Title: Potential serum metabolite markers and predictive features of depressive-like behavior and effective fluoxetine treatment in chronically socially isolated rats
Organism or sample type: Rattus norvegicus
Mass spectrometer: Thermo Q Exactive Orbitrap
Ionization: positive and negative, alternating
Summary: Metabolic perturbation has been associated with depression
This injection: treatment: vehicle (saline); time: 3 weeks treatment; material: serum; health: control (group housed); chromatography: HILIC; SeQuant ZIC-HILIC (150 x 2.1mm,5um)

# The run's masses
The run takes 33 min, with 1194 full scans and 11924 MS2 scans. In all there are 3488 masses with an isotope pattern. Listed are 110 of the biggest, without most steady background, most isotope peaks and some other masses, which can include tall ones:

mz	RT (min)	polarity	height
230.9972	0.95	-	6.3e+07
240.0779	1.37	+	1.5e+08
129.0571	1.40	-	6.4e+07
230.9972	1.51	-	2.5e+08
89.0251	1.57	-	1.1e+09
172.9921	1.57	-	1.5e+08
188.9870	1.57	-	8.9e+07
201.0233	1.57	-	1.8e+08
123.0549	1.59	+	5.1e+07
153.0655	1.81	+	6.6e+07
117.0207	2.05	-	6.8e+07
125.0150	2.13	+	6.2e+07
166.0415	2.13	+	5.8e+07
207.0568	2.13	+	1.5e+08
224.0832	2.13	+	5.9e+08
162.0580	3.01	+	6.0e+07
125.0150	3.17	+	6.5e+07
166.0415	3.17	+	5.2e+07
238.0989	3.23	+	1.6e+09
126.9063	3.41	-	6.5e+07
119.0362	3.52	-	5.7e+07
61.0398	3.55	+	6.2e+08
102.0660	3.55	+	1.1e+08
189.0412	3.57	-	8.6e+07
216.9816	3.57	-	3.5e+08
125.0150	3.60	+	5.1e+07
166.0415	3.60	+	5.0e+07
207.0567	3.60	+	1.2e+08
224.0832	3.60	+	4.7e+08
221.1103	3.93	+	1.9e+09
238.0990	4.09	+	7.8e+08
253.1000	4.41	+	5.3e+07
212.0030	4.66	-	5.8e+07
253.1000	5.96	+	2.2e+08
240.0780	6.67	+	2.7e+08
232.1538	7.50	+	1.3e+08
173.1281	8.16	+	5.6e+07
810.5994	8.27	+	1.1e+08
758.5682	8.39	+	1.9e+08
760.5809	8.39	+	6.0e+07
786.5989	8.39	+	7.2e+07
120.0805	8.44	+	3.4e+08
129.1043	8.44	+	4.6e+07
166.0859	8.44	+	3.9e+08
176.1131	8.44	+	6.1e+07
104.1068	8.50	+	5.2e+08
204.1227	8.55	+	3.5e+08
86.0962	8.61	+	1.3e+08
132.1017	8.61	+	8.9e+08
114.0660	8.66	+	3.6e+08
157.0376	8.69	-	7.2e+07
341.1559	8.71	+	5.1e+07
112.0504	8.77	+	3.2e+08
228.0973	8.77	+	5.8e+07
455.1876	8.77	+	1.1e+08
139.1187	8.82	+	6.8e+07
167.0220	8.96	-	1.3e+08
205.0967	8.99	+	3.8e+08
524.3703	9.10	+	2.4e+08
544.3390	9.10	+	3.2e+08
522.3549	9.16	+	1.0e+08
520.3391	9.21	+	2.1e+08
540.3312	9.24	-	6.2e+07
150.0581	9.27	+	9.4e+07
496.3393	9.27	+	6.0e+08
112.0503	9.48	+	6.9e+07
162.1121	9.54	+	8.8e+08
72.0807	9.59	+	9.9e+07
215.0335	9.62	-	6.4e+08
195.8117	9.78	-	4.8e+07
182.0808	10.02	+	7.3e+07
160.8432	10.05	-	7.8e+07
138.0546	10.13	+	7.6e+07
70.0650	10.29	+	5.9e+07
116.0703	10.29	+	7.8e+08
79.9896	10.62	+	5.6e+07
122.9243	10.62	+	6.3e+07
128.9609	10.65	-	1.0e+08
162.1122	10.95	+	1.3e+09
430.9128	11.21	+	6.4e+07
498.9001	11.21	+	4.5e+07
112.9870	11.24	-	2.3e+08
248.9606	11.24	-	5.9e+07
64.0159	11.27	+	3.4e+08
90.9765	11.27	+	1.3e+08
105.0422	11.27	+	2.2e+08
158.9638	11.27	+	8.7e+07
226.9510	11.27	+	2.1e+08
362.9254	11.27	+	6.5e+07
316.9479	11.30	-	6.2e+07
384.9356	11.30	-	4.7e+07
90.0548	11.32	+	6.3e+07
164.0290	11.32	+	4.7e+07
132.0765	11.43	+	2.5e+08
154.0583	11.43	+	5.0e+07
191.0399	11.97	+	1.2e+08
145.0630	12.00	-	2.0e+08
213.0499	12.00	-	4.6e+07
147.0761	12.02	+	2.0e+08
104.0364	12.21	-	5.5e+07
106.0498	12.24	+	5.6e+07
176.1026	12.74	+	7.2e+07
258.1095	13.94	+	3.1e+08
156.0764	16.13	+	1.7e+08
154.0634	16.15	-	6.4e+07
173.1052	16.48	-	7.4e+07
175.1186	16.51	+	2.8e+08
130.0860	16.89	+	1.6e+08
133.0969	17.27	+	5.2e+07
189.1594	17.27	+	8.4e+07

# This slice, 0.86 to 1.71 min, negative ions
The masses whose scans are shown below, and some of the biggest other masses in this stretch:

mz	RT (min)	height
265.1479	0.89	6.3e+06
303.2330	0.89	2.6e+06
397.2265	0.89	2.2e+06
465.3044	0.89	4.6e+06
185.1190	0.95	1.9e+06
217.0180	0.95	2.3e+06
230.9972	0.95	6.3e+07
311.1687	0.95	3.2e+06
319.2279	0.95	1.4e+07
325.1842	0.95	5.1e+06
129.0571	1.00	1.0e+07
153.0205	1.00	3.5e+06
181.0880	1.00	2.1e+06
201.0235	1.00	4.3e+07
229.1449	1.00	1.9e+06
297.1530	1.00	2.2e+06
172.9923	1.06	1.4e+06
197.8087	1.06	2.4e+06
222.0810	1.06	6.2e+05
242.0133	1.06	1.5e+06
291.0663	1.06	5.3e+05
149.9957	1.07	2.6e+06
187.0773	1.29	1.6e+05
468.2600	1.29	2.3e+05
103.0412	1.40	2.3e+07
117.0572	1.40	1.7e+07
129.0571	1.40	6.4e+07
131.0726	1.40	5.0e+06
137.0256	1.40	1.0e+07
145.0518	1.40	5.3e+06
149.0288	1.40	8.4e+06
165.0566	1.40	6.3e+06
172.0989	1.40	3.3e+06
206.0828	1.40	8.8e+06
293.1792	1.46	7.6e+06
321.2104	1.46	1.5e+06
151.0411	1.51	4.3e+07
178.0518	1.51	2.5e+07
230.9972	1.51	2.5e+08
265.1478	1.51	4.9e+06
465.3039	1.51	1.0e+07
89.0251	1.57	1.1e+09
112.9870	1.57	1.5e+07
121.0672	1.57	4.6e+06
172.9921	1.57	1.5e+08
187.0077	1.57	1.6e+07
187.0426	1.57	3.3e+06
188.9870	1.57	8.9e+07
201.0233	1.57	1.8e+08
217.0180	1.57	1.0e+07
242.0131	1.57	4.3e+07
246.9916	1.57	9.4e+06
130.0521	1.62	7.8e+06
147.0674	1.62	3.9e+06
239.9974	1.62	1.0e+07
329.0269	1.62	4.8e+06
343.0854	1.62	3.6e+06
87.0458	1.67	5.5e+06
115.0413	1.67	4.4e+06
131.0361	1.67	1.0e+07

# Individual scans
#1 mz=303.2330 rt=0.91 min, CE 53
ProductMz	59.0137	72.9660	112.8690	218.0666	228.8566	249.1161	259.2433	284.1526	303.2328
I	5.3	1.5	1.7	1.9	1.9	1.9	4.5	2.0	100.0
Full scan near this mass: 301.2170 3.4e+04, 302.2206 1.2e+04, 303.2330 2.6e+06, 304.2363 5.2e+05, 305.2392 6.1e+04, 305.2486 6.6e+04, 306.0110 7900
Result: Composition C20H31O2-; not identified further. This scan alone may not settle the call.

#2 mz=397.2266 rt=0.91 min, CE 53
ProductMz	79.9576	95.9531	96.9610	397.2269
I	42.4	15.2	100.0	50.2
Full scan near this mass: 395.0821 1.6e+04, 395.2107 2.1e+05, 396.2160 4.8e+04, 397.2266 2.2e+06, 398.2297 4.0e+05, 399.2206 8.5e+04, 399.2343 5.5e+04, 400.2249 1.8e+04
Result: [M-H]- of C18H38O7S; a weak lead is 2-[2-(2-dodecoxyethoxy)ethoxy]ethyl hydrogen sulfate, CCCCCCCCCCCCOCCOCCOCCOS(=O)(=O)O or something close to it. Class: Organic sulfuric acids and derivatives.
Fragment ions:
397.2269 C18H37O7S- precursor
96.9610 HO4S-

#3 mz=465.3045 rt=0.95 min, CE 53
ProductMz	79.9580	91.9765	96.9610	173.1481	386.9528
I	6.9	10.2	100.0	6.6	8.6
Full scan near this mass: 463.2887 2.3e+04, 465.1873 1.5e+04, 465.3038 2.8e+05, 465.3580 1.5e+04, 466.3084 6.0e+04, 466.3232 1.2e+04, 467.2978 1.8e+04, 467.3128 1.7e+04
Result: [M-H]- of C27H46O4S; a weak lead is cholesterol sulfate, CC(C)CCCC(C)C1CCC2C3CC=C4CC(OS(=O)(=O)O)CCC4(C)C3CCC12C or something close to it.
Fragment ions:
96.9610 HO4S-
Ranked candidates for C27H46O4S [M-H]-:
cholesterol sulfate, CC(C)CCCC(C)C1CCC2C3CC=C4CC(OS(=O)(=O)O)CCC4(C)C3CCC12C (34%)
not listed (66%)

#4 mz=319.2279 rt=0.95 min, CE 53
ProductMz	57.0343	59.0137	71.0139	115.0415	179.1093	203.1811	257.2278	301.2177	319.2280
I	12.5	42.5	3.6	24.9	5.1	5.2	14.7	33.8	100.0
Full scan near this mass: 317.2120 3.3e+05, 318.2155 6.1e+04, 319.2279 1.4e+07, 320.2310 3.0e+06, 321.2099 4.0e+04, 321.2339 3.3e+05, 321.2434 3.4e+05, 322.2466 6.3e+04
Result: A weak lead: FA 20:4;O, C20H32O3, [M-H]-.
Fragment ions:
319.2280 C20H31O3- precursor
301.2177 C20H29O2- (loss of H2O)
257.2278 C19H29- (loss of CH2O3)
203.1811 C15H23-
179.1093 C11H15O2-
71.0139 C3H3O2-
59.0137 C2H3O2-
57.0343 C3H5O-

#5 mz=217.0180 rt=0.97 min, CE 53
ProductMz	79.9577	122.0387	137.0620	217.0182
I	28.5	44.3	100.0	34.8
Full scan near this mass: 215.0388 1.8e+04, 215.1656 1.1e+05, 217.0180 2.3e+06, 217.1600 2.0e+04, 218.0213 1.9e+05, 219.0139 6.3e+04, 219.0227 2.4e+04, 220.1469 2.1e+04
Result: Ion C8H9O5S-, likely [M-H]- of C8H10O5S; structure open.
Fragment ions:
217.0182 C8H9O5S- precursor
137.0620 C8H9O2- (loss of SO3)
Ranked candidates for C8H10O5S [M-H]-:
2-methoxy-4-methylphenol sulfate, COc1cc(C)ccc1OS(=O)(=O)O (22%)
not listed (78%)

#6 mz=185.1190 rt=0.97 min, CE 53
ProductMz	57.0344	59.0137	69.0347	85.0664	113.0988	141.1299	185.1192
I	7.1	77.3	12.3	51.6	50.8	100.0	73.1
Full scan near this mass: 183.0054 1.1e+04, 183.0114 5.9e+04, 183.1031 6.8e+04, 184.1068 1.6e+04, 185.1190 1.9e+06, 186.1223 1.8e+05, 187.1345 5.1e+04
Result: A weak lead: FA 10:1;O, C10H18O3, [M-H]-.
Fragment ions:
185.1192 C10H17O3- precursor
141.1299 C9H17O- (loss of CO2)
85.0664 C5H9O-
69.0347 C4H5O-
59.0137 C2H3O2-
57.0344 C3H5O-

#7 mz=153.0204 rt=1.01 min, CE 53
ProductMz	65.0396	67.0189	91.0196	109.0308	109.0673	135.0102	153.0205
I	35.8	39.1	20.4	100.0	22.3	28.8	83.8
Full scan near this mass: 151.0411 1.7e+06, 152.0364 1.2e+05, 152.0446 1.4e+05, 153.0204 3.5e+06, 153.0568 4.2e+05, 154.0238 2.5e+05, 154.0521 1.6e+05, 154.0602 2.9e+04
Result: Ion C7H5O4-, likely [M-H]- of C7H6O4; structure open.

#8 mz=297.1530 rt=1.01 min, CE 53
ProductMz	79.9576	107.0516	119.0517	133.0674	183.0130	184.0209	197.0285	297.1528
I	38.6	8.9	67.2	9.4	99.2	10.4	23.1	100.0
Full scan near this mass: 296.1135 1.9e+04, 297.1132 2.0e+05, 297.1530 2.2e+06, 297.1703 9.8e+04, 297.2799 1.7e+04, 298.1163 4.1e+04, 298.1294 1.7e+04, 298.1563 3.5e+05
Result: [M-H]- of C16H26O3S; a weak lead is 4-decan-3-ylbenzenesulfonic acid, CCCCCCCC(CC)c1ccc(S(=O)(=O)O)cc1 or something close to it.
Fragment ions:
297.1528 C16H25O3S- precursor
197.0285 C9H9O3S-
184.0209 C8H8O3S-•
183.0130 C8H7O3S-
Ranked candidates for C16H26O3S [M-H]-:
4-decan-3-ylbenzenesulfonic acid, CCCCCCCC(CC)c1ccc(S(=O)(=O)O)cc1 (26%)
4-decan-5-ylbenzenesulfonic acid, CCCCCC(CCCC)c1ccc(S(=O)(=O)O)cc1 (13%)
C10-LAS, CCCCCCC(CCC)c1ccc(S(=O)(=O)O)cc1 (10%)
4-decan-2-ylbenzenesulfonic acid, CCCCCCCCC(C)c1ccc(S(=O)(=O)O)cc1 (9%)
not listed (42%)

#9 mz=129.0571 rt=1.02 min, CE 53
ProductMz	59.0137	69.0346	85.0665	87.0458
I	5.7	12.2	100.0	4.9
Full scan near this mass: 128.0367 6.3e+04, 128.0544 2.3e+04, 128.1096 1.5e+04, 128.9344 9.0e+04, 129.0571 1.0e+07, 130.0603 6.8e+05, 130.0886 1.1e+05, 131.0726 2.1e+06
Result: Not annotated.

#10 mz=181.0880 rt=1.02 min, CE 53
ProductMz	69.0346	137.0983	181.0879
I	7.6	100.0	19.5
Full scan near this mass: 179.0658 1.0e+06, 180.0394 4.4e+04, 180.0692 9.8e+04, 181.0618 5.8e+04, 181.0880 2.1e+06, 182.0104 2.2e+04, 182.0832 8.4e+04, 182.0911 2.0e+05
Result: Ion C10H13O3-, likely [M-H]- of C10H14O3; structure open.
Fragment ions:
181.0879 C10H13O3- precursor
137.0983 C9H13O- (loss of CO2)
69.0346 C4H5O-

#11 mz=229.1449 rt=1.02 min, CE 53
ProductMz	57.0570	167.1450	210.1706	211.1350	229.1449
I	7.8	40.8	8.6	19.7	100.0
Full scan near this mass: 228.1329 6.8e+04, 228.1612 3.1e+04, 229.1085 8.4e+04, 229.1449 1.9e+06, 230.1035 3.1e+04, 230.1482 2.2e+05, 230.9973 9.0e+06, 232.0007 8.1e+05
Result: Ion C12H21O4-, likely [M-H]- of C12H22O4; structure open. This scan alone may not settle the call.
Fragment ions:
229.1449 C12H21O4- precursor
211.1350 C12H19O3- (loss of H2O)
167.1450 C11H19O- (loss of CH2O3)
Ranked candidates for C12H22O4 [M-H]-:
Dodecanedioic acid, O=C(O)CCCCCCCCCCC(=O)O (18%)
not listed (82%)

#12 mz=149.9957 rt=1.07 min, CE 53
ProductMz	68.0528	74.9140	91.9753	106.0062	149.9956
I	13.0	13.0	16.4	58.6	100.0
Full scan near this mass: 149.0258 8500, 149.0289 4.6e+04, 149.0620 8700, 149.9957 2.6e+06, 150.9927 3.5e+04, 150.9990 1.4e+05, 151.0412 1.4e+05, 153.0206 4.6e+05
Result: Ion formula probably C3H5NO4P-.

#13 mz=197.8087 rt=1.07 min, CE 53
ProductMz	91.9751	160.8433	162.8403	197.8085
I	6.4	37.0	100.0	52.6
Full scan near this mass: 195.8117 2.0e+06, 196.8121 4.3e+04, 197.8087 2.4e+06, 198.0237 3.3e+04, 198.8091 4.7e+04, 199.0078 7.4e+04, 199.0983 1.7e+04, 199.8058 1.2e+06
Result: Likely inorganic or metal-containing ion. This scan alone may not settle the call.

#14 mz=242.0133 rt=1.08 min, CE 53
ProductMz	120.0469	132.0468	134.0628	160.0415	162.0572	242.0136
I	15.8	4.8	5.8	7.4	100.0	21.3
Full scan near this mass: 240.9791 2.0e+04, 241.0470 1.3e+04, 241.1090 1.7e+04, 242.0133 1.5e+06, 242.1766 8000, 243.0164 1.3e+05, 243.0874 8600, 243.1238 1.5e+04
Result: Ion C9H8NO5S-, likely [M-H]- of C9H9NO5S; structure open.
Fragment ions:
242.0136 C9H8NO5S- precursor
162.0572 C9H8NO2- (loss of SO3)
160.0415 C9H6NO2- (loss of H2O3S)
132.0468 C8H6NO-
Ranked candidates for C9H9NO5S [M-H]-:
O=C1CCc2c(cccc2OS(=O)(=O)O)N1 (in silico) (14%)
O=C1CCc2cccc(OS(=O)(=O)O)c2N1 (in silico) (3%)
not listed (83%)

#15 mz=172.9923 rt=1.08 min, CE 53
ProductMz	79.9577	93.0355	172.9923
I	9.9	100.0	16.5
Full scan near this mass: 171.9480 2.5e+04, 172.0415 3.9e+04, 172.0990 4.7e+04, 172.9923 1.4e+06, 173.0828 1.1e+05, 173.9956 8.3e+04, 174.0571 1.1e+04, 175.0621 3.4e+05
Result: Ion C6H5O4S-, likely [M-H]- of C6H6O4S; structure open.
Fragment ions:
172.9923 C6H5O4S- precursor
93.0355 C6H5O- (loss of SO3)
Ranked candidates for C6H6O4S [M-H]-:
O-phenolsulfonic acid, O=S(=O)(O)c1ccccc1O (20%)
Phenylsulfate, O=S(=O)(O)Oc1ccccc1 (18%)
Phenolsulfonic acid, O=S(=O)(O)c1ccc(O)cc1 (9%)
m-Phenolsulfonic acid, O=S(=O)(O)c1cccc(O)c1 (9%)
4-oxocyclohexa-1,5-diene-1-sulfonic acid, O=C1C=CC(S(=O)(=O)O)=CC1 (8%)
not listed (36%)

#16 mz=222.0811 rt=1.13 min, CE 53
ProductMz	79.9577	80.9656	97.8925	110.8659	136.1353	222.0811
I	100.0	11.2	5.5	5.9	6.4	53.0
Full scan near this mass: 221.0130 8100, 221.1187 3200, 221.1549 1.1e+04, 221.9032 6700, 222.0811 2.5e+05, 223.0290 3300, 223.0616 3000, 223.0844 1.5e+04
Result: Ion formula probably C8H16NO4S-. This scan alone may not settle the call.
Fragment ions:
222.0811 C8H16NO4S- precursor
80.9656 HO3S-

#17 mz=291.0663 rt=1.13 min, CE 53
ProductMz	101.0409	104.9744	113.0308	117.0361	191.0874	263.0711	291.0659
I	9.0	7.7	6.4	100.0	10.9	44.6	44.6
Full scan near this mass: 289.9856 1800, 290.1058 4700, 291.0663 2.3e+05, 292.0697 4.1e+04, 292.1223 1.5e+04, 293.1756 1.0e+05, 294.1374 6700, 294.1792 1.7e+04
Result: Likely Polyporic acid, O=C1C(O)=C(c2ccccc2)C(=O)C(O)=C1c1ccccc1 (C18H12O4, [M-H]-). Some main peaks are unassigned, so the spectrum may be mixed.

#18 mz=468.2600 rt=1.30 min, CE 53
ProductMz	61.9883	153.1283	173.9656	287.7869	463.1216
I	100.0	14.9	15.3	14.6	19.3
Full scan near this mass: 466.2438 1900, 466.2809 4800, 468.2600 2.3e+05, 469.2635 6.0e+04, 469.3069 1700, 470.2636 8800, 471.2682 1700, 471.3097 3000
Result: Tentative formulas, best first: C24H38NO8- 0.20.

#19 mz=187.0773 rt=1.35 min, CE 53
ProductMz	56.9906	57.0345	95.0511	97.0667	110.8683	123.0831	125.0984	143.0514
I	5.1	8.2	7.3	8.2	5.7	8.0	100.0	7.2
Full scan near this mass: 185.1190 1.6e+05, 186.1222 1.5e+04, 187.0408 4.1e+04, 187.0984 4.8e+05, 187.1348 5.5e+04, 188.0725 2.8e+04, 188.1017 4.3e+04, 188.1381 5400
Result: No confident match or formula. The spectrum may be mixed.

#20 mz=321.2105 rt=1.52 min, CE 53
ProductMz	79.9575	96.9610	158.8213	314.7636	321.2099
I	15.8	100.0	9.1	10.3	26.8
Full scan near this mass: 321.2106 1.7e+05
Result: Ion C16H33O4S-, likely [M-H]- of C16H34O4S; structure open. Class: Organic sulfuric acids and derivatives. This scan alone may not settle the call.
Fragment ions:
321.2099 C16H33O4S- precursor
96.9610 HO4S-

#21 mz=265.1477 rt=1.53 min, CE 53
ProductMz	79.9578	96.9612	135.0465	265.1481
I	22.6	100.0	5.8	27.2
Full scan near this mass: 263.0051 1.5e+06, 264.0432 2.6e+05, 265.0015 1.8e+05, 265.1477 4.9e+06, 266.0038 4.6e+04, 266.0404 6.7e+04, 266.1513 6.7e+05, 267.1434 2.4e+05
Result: [M-H]- of C12H26O4S; probably Dodecyl sulfate, CCCCCCCCCCCCOS(=O)(=O)O or a near isomer.
Fragment ions:
265.1481 C12H25O4S- precursor
96.9612 HO4S-
Ranked candidates for C12H26O4S [M-H]-:
Dodecyl sulfate, CCCCCCCCCCCCOS(=O)(=O)O (46%)
not listed (54%)

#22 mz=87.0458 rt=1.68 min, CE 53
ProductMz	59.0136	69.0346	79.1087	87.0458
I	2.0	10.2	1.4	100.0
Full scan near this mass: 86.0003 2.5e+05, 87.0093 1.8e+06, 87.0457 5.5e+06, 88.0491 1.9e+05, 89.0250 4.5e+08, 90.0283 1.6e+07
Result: Ion C4H7O2-, likely [M-H]- of C4H8O2; structure open.
Fragment ions:
87.0458 C4H7O2- precursor
69.0346 C4H5O- (loss of H2O)
59.0136 C2H3O2- (loss of C2H4)
Ranked candidates for C4H8O2 [M-H]-:
butyrate, CCCC(=O)O (10%)
isobutanoate, CC(C)C(=O)O (9%)
not listed (81%)

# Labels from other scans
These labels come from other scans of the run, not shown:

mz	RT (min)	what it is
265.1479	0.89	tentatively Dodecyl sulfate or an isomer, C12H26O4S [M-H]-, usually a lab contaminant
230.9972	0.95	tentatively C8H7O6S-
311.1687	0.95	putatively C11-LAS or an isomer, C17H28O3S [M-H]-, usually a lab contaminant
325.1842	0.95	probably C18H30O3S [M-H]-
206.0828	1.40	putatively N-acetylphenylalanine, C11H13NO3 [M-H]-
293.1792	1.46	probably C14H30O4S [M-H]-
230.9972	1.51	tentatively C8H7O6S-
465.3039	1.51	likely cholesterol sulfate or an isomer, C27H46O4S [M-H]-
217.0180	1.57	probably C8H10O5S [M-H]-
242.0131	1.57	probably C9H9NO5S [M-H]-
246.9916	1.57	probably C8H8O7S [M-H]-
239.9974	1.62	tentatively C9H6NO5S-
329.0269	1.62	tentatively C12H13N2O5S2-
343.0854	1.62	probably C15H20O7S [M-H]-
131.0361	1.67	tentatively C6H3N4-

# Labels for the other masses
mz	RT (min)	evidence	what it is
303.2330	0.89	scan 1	probably C20H31O2-
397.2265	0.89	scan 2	tentatively 2-[2-(2-dodecoxyethoxy)ethoxy]ethyl hydrogen sulfate or an isomer, C18H38O7S [M-H]-, usually a lab contaminant
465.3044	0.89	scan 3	tentatively cholesterol sulfate or an isomer, C27H46O4S [M-H]-
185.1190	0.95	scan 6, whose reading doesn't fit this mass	no label
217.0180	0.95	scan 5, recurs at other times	probably C8H10O5S [M-H]- (perhaps background, or a peak's tail)
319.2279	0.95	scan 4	tentatively FA 20:4;O, C20H32O3 [M-H]-
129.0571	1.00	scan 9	no label
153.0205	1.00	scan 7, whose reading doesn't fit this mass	no label
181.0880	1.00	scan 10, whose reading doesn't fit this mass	no label
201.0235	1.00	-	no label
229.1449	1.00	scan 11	probably C12H22O4 [M-H]-
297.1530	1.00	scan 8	tentatively 4-decan-3-ylbenzenesulfonic acid or an isomer, C16H26O3S [M-H]-, usually a lab contaminant
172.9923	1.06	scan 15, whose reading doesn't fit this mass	no label
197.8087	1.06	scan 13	probably an inorganic or metal-containing ion
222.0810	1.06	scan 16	tentatively C8H16NO4S-
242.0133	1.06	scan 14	probably C9H9NO5S [M-H]-
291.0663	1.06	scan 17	likely Polyporic acid, C18H12O4 [M-H]- (the spectrum may be mixed)
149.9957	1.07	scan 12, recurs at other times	tentatively C3H5NO4P- (perhaps background, or a peak's tail)
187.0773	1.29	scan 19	no label
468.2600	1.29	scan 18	no label
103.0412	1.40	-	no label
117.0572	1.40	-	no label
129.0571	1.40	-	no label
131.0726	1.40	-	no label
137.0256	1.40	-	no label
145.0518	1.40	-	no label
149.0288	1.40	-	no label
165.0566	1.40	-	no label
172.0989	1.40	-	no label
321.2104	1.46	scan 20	probably C16H34O4S [M-H]-
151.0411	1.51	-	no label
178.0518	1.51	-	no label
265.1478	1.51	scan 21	likely Dodecyl sulfate or an isomer, C12H26O4S [M-H]-, usually a lab contaminant
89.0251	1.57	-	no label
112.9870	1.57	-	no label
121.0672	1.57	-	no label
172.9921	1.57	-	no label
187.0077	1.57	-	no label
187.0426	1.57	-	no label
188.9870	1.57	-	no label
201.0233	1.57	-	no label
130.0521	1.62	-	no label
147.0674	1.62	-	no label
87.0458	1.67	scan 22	probably C4H8O2 [M-H]-
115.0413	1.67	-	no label